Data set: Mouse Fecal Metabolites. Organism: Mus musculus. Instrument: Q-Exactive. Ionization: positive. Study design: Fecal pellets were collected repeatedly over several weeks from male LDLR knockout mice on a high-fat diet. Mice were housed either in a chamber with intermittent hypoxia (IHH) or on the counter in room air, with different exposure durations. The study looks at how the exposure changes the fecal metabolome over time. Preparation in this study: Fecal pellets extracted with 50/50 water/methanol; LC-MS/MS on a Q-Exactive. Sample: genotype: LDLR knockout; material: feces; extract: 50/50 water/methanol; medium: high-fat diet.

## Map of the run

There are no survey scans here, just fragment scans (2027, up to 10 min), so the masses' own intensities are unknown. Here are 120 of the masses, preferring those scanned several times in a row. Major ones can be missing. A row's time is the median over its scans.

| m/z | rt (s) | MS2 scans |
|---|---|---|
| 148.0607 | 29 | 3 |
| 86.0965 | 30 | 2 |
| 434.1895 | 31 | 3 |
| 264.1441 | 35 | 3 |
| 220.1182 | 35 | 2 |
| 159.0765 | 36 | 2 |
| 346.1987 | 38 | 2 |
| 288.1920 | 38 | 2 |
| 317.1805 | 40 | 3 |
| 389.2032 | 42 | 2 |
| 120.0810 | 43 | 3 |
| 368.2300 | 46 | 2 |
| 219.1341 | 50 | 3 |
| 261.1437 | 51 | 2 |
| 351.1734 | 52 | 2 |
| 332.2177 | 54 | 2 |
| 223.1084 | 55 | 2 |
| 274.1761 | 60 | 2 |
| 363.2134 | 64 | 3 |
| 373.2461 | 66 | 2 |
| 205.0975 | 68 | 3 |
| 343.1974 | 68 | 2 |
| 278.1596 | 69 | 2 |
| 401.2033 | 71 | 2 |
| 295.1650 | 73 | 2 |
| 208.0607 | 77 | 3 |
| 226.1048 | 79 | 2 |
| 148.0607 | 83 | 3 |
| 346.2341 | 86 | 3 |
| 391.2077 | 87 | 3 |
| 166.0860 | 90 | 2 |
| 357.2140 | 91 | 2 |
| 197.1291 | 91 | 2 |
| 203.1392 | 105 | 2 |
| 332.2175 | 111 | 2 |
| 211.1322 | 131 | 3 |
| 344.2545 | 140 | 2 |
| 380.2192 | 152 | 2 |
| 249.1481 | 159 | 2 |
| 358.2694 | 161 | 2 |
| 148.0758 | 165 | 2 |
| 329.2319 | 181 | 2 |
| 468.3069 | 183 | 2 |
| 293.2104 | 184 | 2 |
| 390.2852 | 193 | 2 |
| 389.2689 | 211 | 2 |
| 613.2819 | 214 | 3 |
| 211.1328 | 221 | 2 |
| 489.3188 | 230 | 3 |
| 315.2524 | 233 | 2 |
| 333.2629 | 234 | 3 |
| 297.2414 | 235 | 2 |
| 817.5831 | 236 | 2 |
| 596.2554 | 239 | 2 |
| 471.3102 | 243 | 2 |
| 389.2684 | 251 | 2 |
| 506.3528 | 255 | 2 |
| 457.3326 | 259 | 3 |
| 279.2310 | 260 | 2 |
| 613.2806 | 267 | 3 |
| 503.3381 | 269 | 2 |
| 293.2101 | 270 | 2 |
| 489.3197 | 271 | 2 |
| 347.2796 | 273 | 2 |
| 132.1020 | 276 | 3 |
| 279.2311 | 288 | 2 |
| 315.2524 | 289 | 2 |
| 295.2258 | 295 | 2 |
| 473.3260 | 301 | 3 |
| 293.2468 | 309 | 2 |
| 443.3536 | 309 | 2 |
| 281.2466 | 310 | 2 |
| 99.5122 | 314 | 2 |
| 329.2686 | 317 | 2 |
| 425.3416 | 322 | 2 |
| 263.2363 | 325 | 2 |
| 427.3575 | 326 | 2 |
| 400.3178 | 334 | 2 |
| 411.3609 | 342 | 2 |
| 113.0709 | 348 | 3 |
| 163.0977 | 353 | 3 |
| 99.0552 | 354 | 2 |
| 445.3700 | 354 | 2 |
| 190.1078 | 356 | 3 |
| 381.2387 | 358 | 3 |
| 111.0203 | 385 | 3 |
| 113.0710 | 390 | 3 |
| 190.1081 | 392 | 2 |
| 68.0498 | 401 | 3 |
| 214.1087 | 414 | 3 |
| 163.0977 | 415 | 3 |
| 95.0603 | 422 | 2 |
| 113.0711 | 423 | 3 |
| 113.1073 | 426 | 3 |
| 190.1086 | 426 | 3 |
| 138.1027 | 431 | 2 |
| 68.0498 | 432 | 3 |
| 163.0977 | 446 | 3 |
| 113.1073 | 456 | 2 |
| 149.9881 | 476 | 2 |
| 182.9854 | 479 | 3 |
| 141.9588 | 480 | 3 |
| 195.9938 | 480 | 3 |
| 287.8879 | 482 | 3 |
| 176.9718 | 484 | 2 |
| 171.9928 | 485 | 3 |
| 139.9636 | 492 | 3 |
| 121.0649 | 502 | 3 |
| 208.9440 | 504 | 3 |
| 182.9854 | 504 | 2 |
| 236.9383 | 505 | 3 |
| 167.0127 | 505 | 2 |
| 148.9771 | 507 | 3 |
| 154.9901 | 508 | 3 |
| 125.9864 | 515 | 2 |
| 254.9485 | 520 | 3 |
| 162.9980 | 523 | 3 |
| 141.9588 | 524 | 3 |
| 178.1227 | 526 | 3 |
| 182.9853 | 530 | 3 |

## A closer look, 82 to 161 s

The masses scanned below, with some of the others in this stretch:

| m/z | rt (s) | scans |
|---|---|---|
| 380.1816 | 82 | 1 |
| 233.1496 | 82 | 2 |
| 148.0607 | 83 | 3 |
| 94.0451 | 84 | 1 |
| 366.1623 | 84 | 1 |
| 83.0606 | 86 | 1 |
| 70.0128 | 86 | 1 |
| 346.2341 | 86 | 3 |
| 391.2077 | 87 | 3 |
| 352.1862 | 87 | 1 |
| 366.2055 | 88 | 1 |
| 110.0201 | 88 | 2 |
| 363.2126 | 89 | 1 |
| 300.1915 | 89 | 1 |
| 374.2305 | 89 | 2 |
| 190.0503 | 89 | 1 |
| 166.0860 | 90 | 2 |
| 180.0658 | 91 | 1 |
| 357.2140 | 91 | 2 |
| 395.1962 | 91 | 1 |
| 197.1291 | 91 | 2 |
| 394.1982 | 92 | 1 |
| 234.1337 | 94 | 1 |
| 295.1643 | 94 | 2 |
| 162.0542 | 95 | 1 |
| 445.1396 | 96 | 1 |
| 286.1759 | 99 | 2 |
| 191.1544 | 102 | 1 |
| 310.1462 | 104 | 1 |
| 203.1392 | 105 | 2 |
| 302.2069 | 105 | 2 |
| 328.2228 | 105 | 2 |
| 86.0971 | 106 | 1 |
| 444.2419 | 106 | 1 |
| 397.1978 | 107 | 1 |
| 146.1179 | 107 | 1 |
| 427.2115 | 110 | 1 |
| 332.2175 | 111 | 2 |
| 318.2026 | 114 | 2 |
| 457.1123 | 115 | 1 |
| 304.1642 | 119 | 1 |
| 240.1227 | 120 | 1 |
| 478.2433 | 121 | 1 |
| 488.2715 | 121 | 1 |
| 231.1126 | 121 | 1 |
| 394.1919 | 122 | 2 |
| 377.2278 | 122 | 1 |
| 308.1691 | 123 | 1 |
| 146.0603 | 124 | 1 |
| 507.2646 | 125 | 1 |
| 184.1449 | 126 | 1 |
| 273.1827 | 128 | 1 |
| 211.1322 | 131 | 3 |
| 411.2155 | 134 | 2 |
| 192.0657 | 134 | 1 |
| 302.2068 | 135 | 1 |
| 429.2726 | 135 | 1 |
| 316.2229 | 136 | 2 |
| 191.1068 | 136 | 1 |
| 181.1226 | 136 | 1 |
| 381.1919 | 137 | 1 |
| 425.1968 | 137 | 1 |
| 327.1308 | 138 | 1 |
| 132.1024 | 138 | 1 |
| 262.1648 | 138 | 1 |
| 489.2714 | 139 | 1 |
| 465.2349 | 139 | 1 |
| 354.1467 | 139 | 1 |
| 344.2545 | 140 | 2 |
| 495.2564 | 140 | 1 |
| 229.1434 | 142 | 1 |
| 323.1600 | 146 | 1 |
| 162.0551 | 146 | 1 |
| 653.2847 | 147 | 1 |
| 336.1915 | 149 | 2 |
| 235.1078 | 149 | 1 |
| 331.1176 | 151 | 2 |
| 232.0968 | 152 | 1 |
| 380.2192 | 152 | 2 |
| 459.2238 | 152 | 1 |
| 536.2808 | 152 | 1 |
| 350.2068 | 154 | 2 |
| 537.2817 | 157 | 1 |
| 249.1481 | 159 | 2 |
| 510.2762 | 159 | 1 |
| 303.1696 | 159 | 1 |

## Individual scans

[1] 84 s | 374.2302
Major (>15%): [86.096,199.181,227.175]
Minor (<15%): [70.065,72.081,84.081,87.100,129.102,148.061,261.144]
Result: Tentatively Ile-Ile-Glu, CCC(C)C(N)C(=O)NC(C(=O)NC(CCC(=O)O)C(=O)O)C(C)CC or a related isomer (C17H31N3O6, [M+H]+).
Possible structures for C17H31N3O6 [M+H]+ (probability): 0.16 Ile-Ile-Glu, CCC(C)C(N)C(=O)NC(C(=O)NC(CCC(=O)O)C(=O)O)C(C)CC; 0.10 Leu-Leu-Glu, CC(C)CC(N)C(=O)NC(CC(C)C)C(=O)NC(CCC(=O)O)C(=O)O; 0.07 Ile-Leu-Glu, CCC(C)C(N)C(=O)NC(CC(C)C)C(=O)NC(CCC(=O)O)C(=O)O; 0.05 Leu-Ile-Glu, CCC(C)C(NC(=O)C(N)CC(C)C)C(=O)NC(CCC(=O)O)C(=O)O; 0.62 none of these
Assigned peaks: m/z 70.065 C4H8N+; m/z 72.081 C4H10N+; m/z 84.081 C5H10N+; m/z 86.096 C5H12N+; m/z 129.102 C6H13N2O+; m/z 148.061 C5H10NO4+; m/z 199.181 C11H23N2O+; m/z 227.175 C12H23N2O2+; m/z 261.144 C11H21N2O5+

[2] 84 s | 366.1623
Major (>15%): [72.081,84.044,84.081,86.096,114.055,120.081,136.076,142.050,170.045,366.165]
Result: Ion C17H24N3O6+, likely [M+H]+ of C17H23N3O6; structure open.
Assigned peaks: m/z 72.081 C4H10N+; m/z 84.044 C4H6NO+; m/z 84.081 C5H10N+; m/z 86.096 C5H12N+; m/z 114.055 C5H8NO2+; m/z 120.081 C8H10N+; m/z 136.076 C8H10NO+; m/z 142.050 C6H8NO3+; m/z 170.045 C7H8NO4+; m/z 366.165 C17H24N3O6+ (precursor)

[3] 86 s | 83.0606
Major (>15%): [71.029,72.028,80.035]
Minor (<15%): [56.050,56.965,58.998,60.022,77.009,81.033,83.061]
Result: Neutral losses: HCN to 56.050. By mass alone: 56.050 C3H6N+. Formula: undetermined. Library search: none.

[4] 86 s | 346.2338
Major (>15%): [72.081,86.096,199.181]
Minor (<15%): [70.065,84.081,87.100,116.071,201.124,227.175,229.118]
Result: Ion C16H32N3O5+, likely [M+H]+ of C16H31N3O5; structure open. This scan alone may not settle the call.
Assigned peaks: m/z 70.065 C4H8N+; m/z 72.081 C4H10N+; m/z 84.081 C5H10N+; m/z 86.096 C5H12N+; m/z 116.071 C5H10NO2+; m/z 199.181 C11H23N2O+; m/z 201.124 C9H17N2O3+; m/z 227.175 C12H23N2O2+; m/z 229.118 C10H17N2O4+

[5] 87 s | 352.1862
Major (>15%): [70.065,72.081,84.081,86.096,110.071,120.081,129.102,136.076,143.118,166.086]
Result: Tentatively Ala-Val-Tyr, CC(N)C(=O)NC(C(=O)NC(Cc1ccc(O)cc1)C(=O)O)C(C)C or a related isomer (C17H25N3O5, [M+H]+).
Assigned peaks: m/z 70.065 C4H8N+; m/z 72.081 C4H10N+; m/z 84.081 C5H10N+; m/z 86.096 C5H12N+; m/z 110.071 C5H8N3+; m/z 120.081 C8H10N+; m/z 129.102 C6H13N2O+; m/z 136.076 C8H10NO+; m/z 143.118 C7H15N2O+; m/z 166.086 C9H12NO2+

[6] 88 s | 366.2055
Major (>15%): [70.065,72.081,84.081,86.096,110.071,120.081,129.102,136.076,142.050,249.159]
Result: Tentatively Leu-Tyr-Ala, CC(C)CC(N)C(=O)NC(Cc1ccc(O)cc1)C(=O)NC(C)C(=O)O or a related isomer (C18H27N3O5, [M+H]+).
Possible structures for C18H27N3O5 [M+H]+ (probability): 0.10 Leu-Tyr-Ala, CC(C)CC(N)C(=O)NC(Cc1ccc(O)cc1)C(=O)NC(C)C(=O)O; 0.06 Ile-Tyr-Ala, CCC(C)C(N)C(=O)NC(Cc1ccc(O)cc1)C(=O)NC(C)C(=O)O; 0.84 none of these
Assigned peaks: m/z 70.065 C4H8N+; m/z 72.081 C4H10N+; m/z 84.081 C5H10N+; m/z 86.096 C5H12N+; m/z 110.071 C5H8N3+; m/z 120.081 C8H10N+; m/z 129.102 C6H13N2O+; m/z 136.076 C8H10NO+; m/z 142.050 C6H8NO3+; m/z 249.159 C14H21N2O2+

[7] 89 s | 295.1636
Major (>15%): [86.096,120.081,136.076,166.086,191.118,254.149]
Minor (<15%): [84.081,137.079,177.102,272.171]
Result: Ion C15H23N2O4+, likely [M+H]+ of C15H22N2O4; structure open.
Possible structures for C15H22N2O4 [M+H]+ (probability): 0.10 H-Leu-Tyr-OH, CC(C)CC(N)C(=O)NC(Cc1ccc(O)cc1)C(=O)O; 0.90 none of these
Assigned peaks: m/z 84.081 C5H10N+; m/z 86.096 C5H12N+; m/z 120.081 C8H10N+; m/z 136.076 C8H10NO+; m/z 166.086 C9H12NO2+; m/z 177.102 C10H13N2O+; m/z 191.118 C11H15N2O+

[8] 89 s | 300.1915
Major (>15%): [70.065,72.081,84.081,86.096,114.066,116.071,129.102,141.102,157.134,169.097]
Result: Tentatively Ala-Pro-Ile, CCC(C)C(NC(=O)C1CCCN1C(=O)C(C)N)C(=O)O or a related isomer (C14H25N3O4, [M+H]+). Likely class: Carboxylic acids and derivatives.
Possible structures for C14H25N3O4 [M+H]+ (probability): 0.10 Ala-Pro-Ile, CCC(C)C(NC(=O)C1CCCN1C(=O)C(C)N)C(=O)O; 0.05 Ala-Pro-Leu, CC(C)CC(NC(=O)C1CCCN1C(=O)C(C)N)C(=O)O; 0.85 none of these
Assigned peaks: m/z 70.065 C4H8N+; m/z 72.081 C4H10N+; m/z 84.081 C5H10N+; m/z 86.096 C5H12N+; m/z 114.066 C4H8N3O+; m/z 116.071 C5H10NO2+; m/z 129.102 C6H13N2O+; m/z 141.102 C7H13N2O+; m/z 157.134 C8H17N2O+; m/z 169.097 C8H13N2O2+

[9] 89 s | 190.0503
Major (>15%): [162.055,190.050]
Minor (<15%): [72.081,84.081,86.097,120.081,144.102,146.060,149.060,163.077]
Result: Ion C10H8NO3+, likely [M+H]+ of C10H7NO3; structure open.

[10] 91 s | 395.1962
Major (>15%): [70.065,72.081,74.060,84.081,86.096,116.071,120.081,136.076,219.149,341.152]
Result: Ion C18H27N4O6+, likely [M+H]+ of C18H26N4O6; structure open.
Assigned peaks: m/z 70.065 C4H8N+; m/z 72.081 C4H10N+; m/z 74.060 C3H8NO+; m/z 84.081 C5H10N+; m/z 86.096 C5H12N+; m/z 116.071 C5H10NO2+; m/z 120.081 C8H10N+; m/z 136.076 C8H10NO+; m/z 219.149 C13H19N2O+

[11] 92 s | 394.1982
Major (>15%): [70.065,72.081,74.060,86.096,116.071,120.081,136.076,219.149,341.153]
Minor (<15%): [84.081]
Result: Tentatively Val-Phe-Glu, CC(C)C(N)C(=O)NC(Cc1ccccc1)C(=O)NC(CCC(=O)O)C(=O)O or a related isomer (C19H27N3O6, [M+H]+).
Assigned peaks: m/z 70.065 C4H8N+; m/z 72.081 C4H10N+; m/z 74.060 C3H8NO+; m/z 84.081 C5H10N+; m/z 86.096 C5H12N+; m/z 116.071 C5H10NO2+; m/z 120.081 C8H10N+; m/z 136.076 C8H10NO+; m/z 219.149 C13H19N2O+; m/z 341.153 C19H21N2O4+ (2 H2O + NH3 lost)

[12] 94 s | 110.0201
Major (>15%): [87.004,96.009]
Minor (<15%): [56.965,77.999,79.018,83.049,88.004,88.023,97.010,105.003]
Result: Formula: undetermined. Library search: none.

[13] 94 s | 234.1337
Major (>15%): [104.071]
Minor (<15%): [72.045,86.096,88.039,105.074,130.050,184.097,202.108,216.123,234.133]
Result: Tentatively Methyl pantothenate, COC(=O)CCNC(=O)C(O)C(C)(C)CO (C10H19NO5, [M+H]+). Likely class: Carboxylic acids and derivatives.
Possible structures for C10H19NO5 [M+H]+ (probability): 0.65 Methyl pantothenate, COC(=O)CCNC(=O)C(O)C(C)(C)CO; 0.35 none of these
Assigned peaks: m/z 72.045 C3H6NO+; m/z 86.096 C5H12N+; m/z 88.039 C3H6NO2+; m/z 104.071 C4H10NO2+; m/z 130.050 C5H8NO3+; m/z 184.097 C9H14NO3+; m/z 202.108 C9H16NO4+ (CH4O lost); m/z 216.123 C10H18NO4+ (H2O lost); m/z 234.133 C10H20NO5+ (precursor)

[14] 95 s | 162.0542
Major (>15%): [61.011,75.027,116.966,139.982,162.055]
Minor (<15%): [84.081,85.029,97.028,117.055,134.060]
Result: Tentative composition C9H8NO2+. Some main peaks are unassigned, so the spectrum may be mixed.

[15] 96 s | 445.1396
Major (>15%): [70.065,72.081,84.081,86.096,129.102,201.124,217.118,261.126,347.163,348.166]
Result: Ion C15H30N2O9PS+, likely [M+H]+ of C15H29N2O9PS; structure open.
Assigned peaks: m/z 70.065 C4H8N+; m/z 72.081 C4H10N+; m/z 84.081 C5H10N+; m/z 86.096 C5H12N+; m/z 129.102 C6H13N2O+; m/z 201.124 C9H17N2O3+; m/z 347.163 C15H27N2O5S+ (H3PO4 lost)

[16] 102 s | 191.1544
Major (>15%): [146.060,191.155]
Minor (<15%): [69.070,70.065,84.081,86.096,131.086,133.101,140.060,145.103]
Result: By mass alone: 133.101 C10H13+, 131.086 C10H11+, 86.096 C5H12N+, 84.081 C5H10N+, 70.065 C4H8N+, 69.070 C5H9+. Possible markers: 86.096 (leucine or isoleucine immonium), 84.081 (lysine or pipecolate immonium). Formula: undetermined. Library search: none.

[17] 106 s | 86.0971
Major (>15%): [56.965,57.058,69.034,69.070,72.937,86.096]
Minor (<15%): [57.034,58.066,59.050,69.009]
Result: Ion C5H12N+, likely [M+H]+ of C5H11N; structure open.

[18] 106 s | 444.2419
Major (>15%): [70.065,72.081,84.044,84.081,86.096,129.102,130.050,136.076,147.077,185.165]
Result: By mass alone: 130.050 C5H8NO3+, 86.096 C5H12N+, 84.081 C5H10N+, 84.044 C4H6NO+, 72.081 C4H10N+, 70.065 C4H8N+. Possible markers: 86.096 (leucine or isoleucine immonium), 84.081 (lysine or pipecolate immonium), 84.044 (glutamate or glutamine fragment). Formula: undetermined. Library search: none.

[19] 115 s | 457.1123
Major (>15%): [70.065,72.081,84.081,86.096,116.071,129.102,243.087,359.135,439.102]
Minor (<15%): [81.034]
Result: Tentatively flavin mononucleotide, Cc1cc2nc3c(O)nc(=O)nc-3n(CC(O)C(O)C(O)COP(=O)(O)O)c2cc1C (C17H21N4O9P, [M+H]+).
Possible structures for C17H21N4O9P [M+H]+ (probability): 0.55 flavin mononucleotide, Cc1cc2nc3c(O)nc(=O)nc-3n(CC(O)C(O)C(O)COP(=O)(O)O)c2cc1C; 0.11 Cc1cc2nc3c(=O)[nH]c(=O)nc-3n(CC(O)C(OP(=O)(O)O)C(O)CO)c2cc1C; 0.07 Cc1cc2nc3c(=O)[nH]c(=O)nc-3n(CC(O)C(O)C(CO)OP(=O)(O)O)c2cc1C; 0.06 Cc1ccc2c(nc3c(=O)[nH]c(=O)nc-3n2CC(O)C(O)C(O)COP(=O)(O)O)c1C; 0.05 Cc1cc2nc3c(=O)n(P(=O)(O)O)c(=O)nc-3n(CC(O)C(O)C(O)CO)c2cc1C; 0.16 none of these
Assigned peaks: m/z 70.065 C4H8N+; m/z 72.081 C4H10N+; m/z 81.034 C5H5O+; m/z 84.081 C5H10N+; m/z 86.096 C5H12N+; m/z 116.071 C5H10NO2+; m/z 129.102 C6H13N2O+; m/z 359.135 C17H19N4O5+ (H3PO4 lost); m/z 439.102 C17H20N4O8P+ (H2O lost)

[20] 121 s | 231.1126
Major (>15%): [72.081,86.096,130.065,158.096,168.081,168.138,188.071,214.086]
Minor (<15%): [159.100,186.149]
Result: Tentatively Tetrahydroharman-3-carboxylic acid, CC1NC(C(=O)O)Cc2c1[nH]c1ccccc21 (C13H14N2O2, [M+H]+).
Possible structures for C13H14N2O2 [M+H]+ (probability): 0.61 Tetrahydroharman-3-carboxylic acid, CC1NC(C(=O)O)Cc2c1[nH]c1ccccc21; 0.03 CC1c2c([nH]c3ccccc23)CNC1C(=O)O; 0.36 none of these
Assigned peaks: m/z 72.081 C4H10N+; m/z 130.065 C9H8N+; m/z 158.096 C11H12N+ (C2H3NO2 lost); m/z 168.081 C12H10N+ (CH5NO2 lost); m/z 188.071 C11H10NO2+ (C2H5N lost); m/z 214.086 C13H12NO2+ (NH3 lost)

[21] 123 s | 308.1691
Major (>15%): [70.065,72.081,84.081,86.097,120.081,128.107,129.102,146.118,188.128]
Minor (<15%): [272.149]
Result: Neutral losses: 2 H2O to 272.149, C6H10O5 to 146.118, C6H12O6 to 128.107. By mass alone: 120.081 C8H10N+, 86.097 C5H12N+, 84.081 C5H10N+, 72.081 C4H10N+, 70.065 C4H8N+. Possible markers: 120.081 (phenylalanine immonium), 86.097 (leucine or isoleucine immonium), 84.081 (lysine or pipecolate immonium). Candidate ion formulas, none certain: C13H26NO7+ 0.36. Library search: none.

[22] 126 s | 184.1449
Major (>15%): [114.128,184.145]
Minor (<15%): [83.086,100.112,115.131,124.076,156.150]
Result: Ion C9H18N3O+, likely [M+H]+ of C9H17N3O; structure open. Likely class: Carboxylic acids and derivatives.
Possible structures for C9H17N3O [M+H]+ (probability): 0.16 CCCCCC1C(=O)N=C(N)N1C (in silico); 0.84 none of these
Assigned peaks: m/z 83.086 C6H11+; m/z 100.112 C6H14N+ (C3H4N2O lost); m/z 114.128 C7H16N+ (C2H2N2O lost); m/z 156.150 C8H18N3+ (CO lost); m/z 184.145 C9H18N3O+ (precursor)

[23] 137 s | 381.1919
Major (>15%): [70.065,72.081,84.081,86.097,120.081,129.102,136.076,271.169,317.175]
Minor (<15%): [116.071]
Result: Neutral losses: CH2O2 + H2O to 317.175. Candidate ion formulas, none certain: C21H25N4O3+ 0.57; C19H30N2O4P+ 0.14. The first would be C21H24N4O3 as [M+H]+. Under C21H25N4O3+: assigned ions: 317.175 C20H21N4+, 271.169 C18H23O2+, 136.076 C8H10NO+, 129.102 C6H13N2O+, 120.081 C8H10N+, 116.071 C5H10NO2+, 86.097 C5H12N+, 84.081 C5H10N+, 72.081 C4H10N+, 70.065 C4H8N+. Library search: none.

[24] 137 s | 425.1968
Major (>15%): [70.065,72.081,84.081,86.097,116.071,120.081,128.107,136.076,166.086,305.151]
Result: Ion C17H33N2O8S+, likely [M+H]+ of C17H32N2O8S; structure open.
Assigned peaks: m/z 70.065 C4H8N+; m/z 72.081 C4H10N+; m/z 84.081 C5H10N+; m/z 86.097 C5H12N+; m/z 116.071 C5H10NO2+; m/z 120.081 C8H10N+; m/z 128.107 C7H14NO+; m/z 136.076 C8H10NO+; m/z 166.086 C9H12NO2+

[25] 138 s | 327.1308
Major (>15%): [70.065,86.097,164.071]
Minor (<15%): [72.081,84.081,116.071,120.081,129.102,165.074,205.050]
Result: Tentative composition C16H20N2NaO4+. This ion alone may not settle the call.
Assigned peaks: m/z 70.065 C4H8N+; m/z 72.081 C4H10N+; m/z 84.081 C5H10N+; m/z 86.097 C5H12N+; m/z 116.071 C5H10NO2+; m/z 120.081 C8H10N+; m/z 129.102 C6H13N2O+; m/z 164.071 C9H10NO2+; m/z 205.050 C11H9O4+

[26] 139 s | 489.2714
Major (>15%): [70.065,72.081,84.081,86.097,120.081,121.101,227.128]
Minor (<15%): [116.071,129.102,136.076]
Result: Tentative composition C23H38N4NaO6+. This ion alone may not settle the call.
Assigned peaks: m/z 70.065 C4H8N+; m/z 72.081 C4H10N+; m/z 84.081 C5H10N+; m/z 86.097 C5H12N+; m/z 116.071 C5H10NO2+; m/z 120.081 C8H10N+; m/z 129.102 C6H13N2O+; m/z 136.076 C8H10NO+

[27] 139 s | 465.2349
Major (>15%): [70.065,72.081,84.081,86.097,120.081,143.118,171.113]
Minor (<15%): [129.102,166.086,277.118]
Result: By mass alone: 120.081 C8H10N+, 86.097 C5H12N+, 84.081 C5H10N+, 72.081 C4H10N+, 70.065 C4H8N+. Possible markers: 120.081 (phenylalanine immonium), 86.097 (leucine or isoleucine immonium), 84.081 (lysine or pipecolate immonium). Formula: undetermined. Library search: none.

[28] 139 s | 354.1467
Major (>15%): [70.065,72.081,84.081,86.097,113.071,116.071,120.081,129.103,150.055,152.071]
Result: Ion C19H20N3O4+, likely [M+H]+ of C19H19N3O4; structure open.
Possible structures for C19H19N3O4 [M+H]+ (probability): 0.36 Cc1ncc(CO)c(C2NC(C(=O)O)Cc3c2[nH]c2ccccc32)c1O; 0.09 Cc1ncc(CO)c(C=NC(Cc2c[nH]c3ccccc23)C(=O)O)c1O; 0.07 O=C(O)C1=CC(=CC=NC(Cc2c[nH]c3ccccc23)C(=O)O)CCN1; 0.48 none of these
Assigned peaks: m/z 70.065 C4H8N+; m/z 72.081 C4H10N+; m/z 84.081 C5H10N+; m/z 86.097 C5H12N+; m/z 113.071 C5H9N2O+; m/z 116.071 C5H10NO2+; m/z 120.081 C8H10N+; m/z 129.103 C6H13N2O+; m/z 150.055 C8H8NO2+; m/z 152.071 C8H10NO2+

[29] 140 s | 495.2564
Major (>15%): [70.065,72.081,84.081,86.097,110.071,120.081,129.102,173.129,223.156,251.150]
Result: By mass alone: 120.081 C8H10N+, 86.097 C5H12N+, 84.081 C5H10N+, 72.081 C4H10N+, 70.065 C4H8N+. Possible markers: 120.081 (phenylalanine immonium), 86.097 (leucine or isoleucine immonium), 84.081 (lysine or pipecolate immonium). Formula: undetermined. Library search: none.

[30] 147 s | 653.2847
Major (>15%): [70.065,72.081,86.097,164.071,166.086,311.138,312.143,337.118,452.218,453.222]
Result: By mass alone: 86.097 C5H12N+, 72.081 C4H10N+, 70.065 C4H8N+. Possible markers: 86.097 (leucine or isoleucine immonium), 70.065 (proline immonium). Candidate ion formulas, none certain: C38H41N2O8+ 0.18. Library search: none.

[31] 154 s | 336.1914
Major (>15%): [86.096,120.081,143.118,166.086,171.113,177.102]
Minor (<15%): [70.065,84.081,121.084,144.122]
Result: Tentatively Gly-Leu-Phe, CC(C)CC(NC(=O)CN)C(=O)NC(Cc1ccccc1)C(=O)O or a related isomer (C17H25N3O4, [M+H]+).
Possible structures for C17H25N3O4 [M+H]+ (probability): 0.29 Gly-Leu-Phe, CC(C)CC(NC(=O)CN)C(=O)NC(Cc1ccccc1)C(=O)O; 0.05 Gly-Phe-Leu, CC(C)CC(NC(=O)C(Cc1ccccc1)NC(=O)CN)C(=O)O; 0.05 Gly-Phe-Ile, CCC(C)C(NC(=O)C(Cc1ccccc1)NC(=O)CN)C(=O)O; 0.05 Gly-Ile-Phe, CCC(C)C(NC(=O)CN)C(=O)NC(Cc1ccccc1)C(=O)O; 0.56 none of these
Assigned peaks: m/z 70.065 C4H8N+; m/z 84.081 C5H10N+; m/z 86.096 C5H12N+; m/z 120.081 C8H10N+; m/z 143.118 C7H15N2O+; m/z 166.086 C9H12NO2+; m/z 171.113 C8H15N2O2+; m/z 177.102 C10H13N2O+

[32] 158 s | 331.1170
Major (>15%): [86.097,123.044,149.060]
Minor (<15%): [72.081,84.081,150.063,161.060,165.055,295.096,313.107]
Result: By mass alone: 86.097 C5H12N+, 84.081 C5H10N+, 72.081 C4H10N+. Possible markers: 86.097 (leucine or isoleucine immonium). Formula: undetermined. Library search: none.

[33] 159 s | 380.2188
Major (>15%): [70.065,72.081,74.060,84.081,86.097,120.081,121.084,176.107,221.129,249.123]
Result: Tentatively Leu-Thr-Phe, CC(C)CC(N)C(=O)NC(C(=O)NC(Cc1ccccc1)C(=O)O)C(C)O or a related isomer (C19H29N3O5, [M+H]+).
Assigned peaks: m/z 70.065 C4H8N+; m/z 72.081 C4H10N+; m/z 74.060 C3H8NO+; m/z 84.081 C5H10N+; m/z 86.097 C5H12N+; m/z 120.081 C8H10N+; m/z 176.107 C11H14NO+; m/z 221.129 C12H17N2O2+; m/z 249.123 C13H17N2O3+

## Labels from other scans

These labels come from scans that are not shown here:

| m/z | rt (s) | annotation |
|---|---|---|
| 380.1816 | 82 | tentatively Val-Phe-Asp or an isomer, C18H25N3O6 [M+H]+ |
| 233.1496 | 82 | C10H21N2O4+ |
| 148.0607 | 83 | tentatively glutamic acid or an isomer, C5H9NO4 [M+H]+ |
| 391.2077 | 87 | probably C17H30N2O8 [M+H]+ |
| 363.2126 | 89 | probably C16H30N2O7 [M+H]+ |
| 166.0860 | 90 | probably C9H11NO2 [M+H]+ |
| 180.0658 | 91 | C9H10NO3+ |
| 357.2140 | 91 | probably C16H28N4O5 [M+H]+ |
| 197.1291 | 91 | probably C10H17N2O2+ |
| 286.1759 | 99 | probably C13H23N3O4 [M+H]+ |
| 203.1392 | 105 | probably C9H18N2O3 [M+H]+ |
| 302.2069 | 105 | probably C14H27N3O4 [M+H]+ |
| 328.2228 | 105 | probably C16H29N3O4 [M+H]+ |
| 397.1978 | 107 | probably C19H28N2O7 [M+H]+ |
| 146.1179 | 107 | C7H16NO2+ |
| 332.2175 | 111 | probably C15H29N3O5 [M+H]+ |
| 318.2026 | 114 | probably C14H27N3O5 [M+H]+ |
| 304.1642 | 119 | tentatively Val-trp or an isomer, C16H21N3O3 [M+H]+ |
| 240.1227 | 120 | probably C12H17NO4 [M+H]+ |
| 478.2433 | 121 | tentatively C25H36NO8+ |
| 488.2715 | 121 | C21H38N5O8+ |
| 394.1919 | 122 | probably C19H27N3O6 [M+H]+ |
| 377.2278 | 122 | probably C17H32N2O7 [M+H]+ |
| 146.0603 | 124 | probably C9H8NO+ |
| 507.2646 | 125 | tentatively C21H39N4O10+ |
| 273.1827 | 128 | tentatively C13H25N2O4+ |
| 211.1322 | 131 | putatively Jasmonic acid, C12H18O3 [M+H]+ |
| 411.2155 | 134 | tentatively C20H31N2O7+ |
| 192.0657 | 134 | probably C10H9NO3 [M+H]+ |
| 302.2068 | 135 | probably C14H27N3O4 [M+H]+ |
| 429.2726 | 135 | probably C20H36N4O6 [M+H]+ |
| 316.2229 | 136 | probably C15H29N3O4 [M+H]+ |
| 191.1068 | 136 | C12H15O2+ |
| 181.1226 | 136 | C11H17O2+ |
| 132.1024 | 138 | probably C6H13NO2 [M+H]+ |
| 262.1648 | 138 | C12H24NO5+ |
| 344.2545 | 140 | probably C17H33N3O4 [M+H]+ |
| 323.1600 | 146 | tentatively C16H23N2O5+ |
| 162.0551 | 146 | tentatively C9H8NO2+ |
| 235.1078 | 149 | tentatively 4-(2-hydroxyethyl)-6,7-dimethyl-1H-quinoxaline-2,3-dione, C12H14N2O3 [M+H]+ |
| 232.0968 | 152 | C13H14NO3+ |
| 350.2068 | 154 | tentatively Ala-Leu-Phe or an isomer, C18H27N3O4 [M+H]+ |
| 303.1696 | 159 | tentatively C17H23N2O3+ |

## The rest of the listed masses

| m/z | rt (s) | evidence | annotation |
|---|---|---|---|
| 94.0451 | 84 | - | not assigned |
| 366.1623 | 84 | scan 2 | probably C17H23N3O6 [M+H]+ |
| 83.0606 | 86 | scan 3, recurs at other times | not assigned (perhaps background, or a peak's tail) |
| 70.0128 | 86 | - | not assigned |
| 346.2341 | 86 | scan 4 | probably C16H31N3O5 [M+H]+ |
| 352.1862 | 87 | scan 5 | tentatively Ala-Val-Tyr or an isomer, C17H25N3O5 [M+H]+ |
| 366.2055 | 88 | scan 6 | tentatively Leu-Tyr-Ala or an isomer, C18H27N3O5 [M+H]+ |
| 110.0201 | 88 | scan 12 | not assigned |
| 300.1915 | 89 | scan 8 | tentatively Ala-Pro-Ile or an isomer, C14H25N3O4 [M+H]+ |
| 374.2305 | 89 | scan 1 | tentatively Ile-Ile-Glu or an isomer, C17H31N3O6 [M+H]+ |
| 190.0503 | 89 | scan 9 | probably C10H7NO3 [M+H]+ |
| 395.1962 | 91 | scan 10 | probably C18H26N4O6 [M+H]+ |
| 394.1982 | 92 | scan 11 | tentatively Val-Phe-Glu or an isomer, C19H27N3O6 [M+H]+ |
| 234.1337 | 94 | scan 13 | tentatively Methyl pantothenate, C10H19NO5 [M+H]+ |
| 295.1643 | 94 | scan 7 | probably C15H22N2O4 [M+H]+ |
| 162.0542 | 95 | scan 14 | tentatively C9H8NO2+ (the spectrum may be mixed) |
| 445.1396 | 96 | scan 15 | probably C15H29N2O9PS [M+H]+ |
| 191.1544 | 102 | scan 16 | not assigned |
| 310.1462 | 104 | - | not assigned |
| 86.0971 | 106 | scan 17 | probably C5H11N [M+H]+ |
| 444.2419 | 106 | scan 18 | not assigned |
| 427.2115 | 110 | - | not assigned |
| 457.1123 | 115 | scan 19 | tentatively flavin mononucleotide, C17H21N4O9P [M+H]+ |
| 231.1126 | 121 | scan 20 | tentatively Tetrahydroharman-3-carboxylic acid, C13H14N2O2 [M+H]+ |
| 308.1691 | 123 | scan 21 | not assigned |
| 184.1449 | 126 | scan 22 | probably C9H17N3O [M+H]+ |
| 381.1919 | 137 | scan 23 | not assigned |
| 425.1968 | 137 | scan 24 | probably C17H32N2O8S [M+H]+ |
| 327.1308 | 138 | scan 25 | tentatively C16H20N2NaO4+ |
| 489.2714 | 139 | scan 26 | tentatively C23H38N4NaO6+ |
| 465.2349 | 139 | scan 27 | not assigned |
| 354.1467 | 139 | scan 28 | probably C19H19N3O4 [M+H]+ |
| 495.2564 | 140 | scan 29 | not assigned |
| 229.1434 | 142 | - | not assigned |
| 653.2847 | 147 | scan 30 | not assigned |
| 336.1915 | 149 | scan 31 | tentatively Gly-Leu-Phe or an isomer, C17H25N3O4 [M+H]+ |
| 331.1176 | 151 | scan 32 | not assigned |
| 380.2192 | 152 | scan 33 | tentatively Leu-Thr-Phe or an isomer, C19H29N3O5 [M+H]+ |
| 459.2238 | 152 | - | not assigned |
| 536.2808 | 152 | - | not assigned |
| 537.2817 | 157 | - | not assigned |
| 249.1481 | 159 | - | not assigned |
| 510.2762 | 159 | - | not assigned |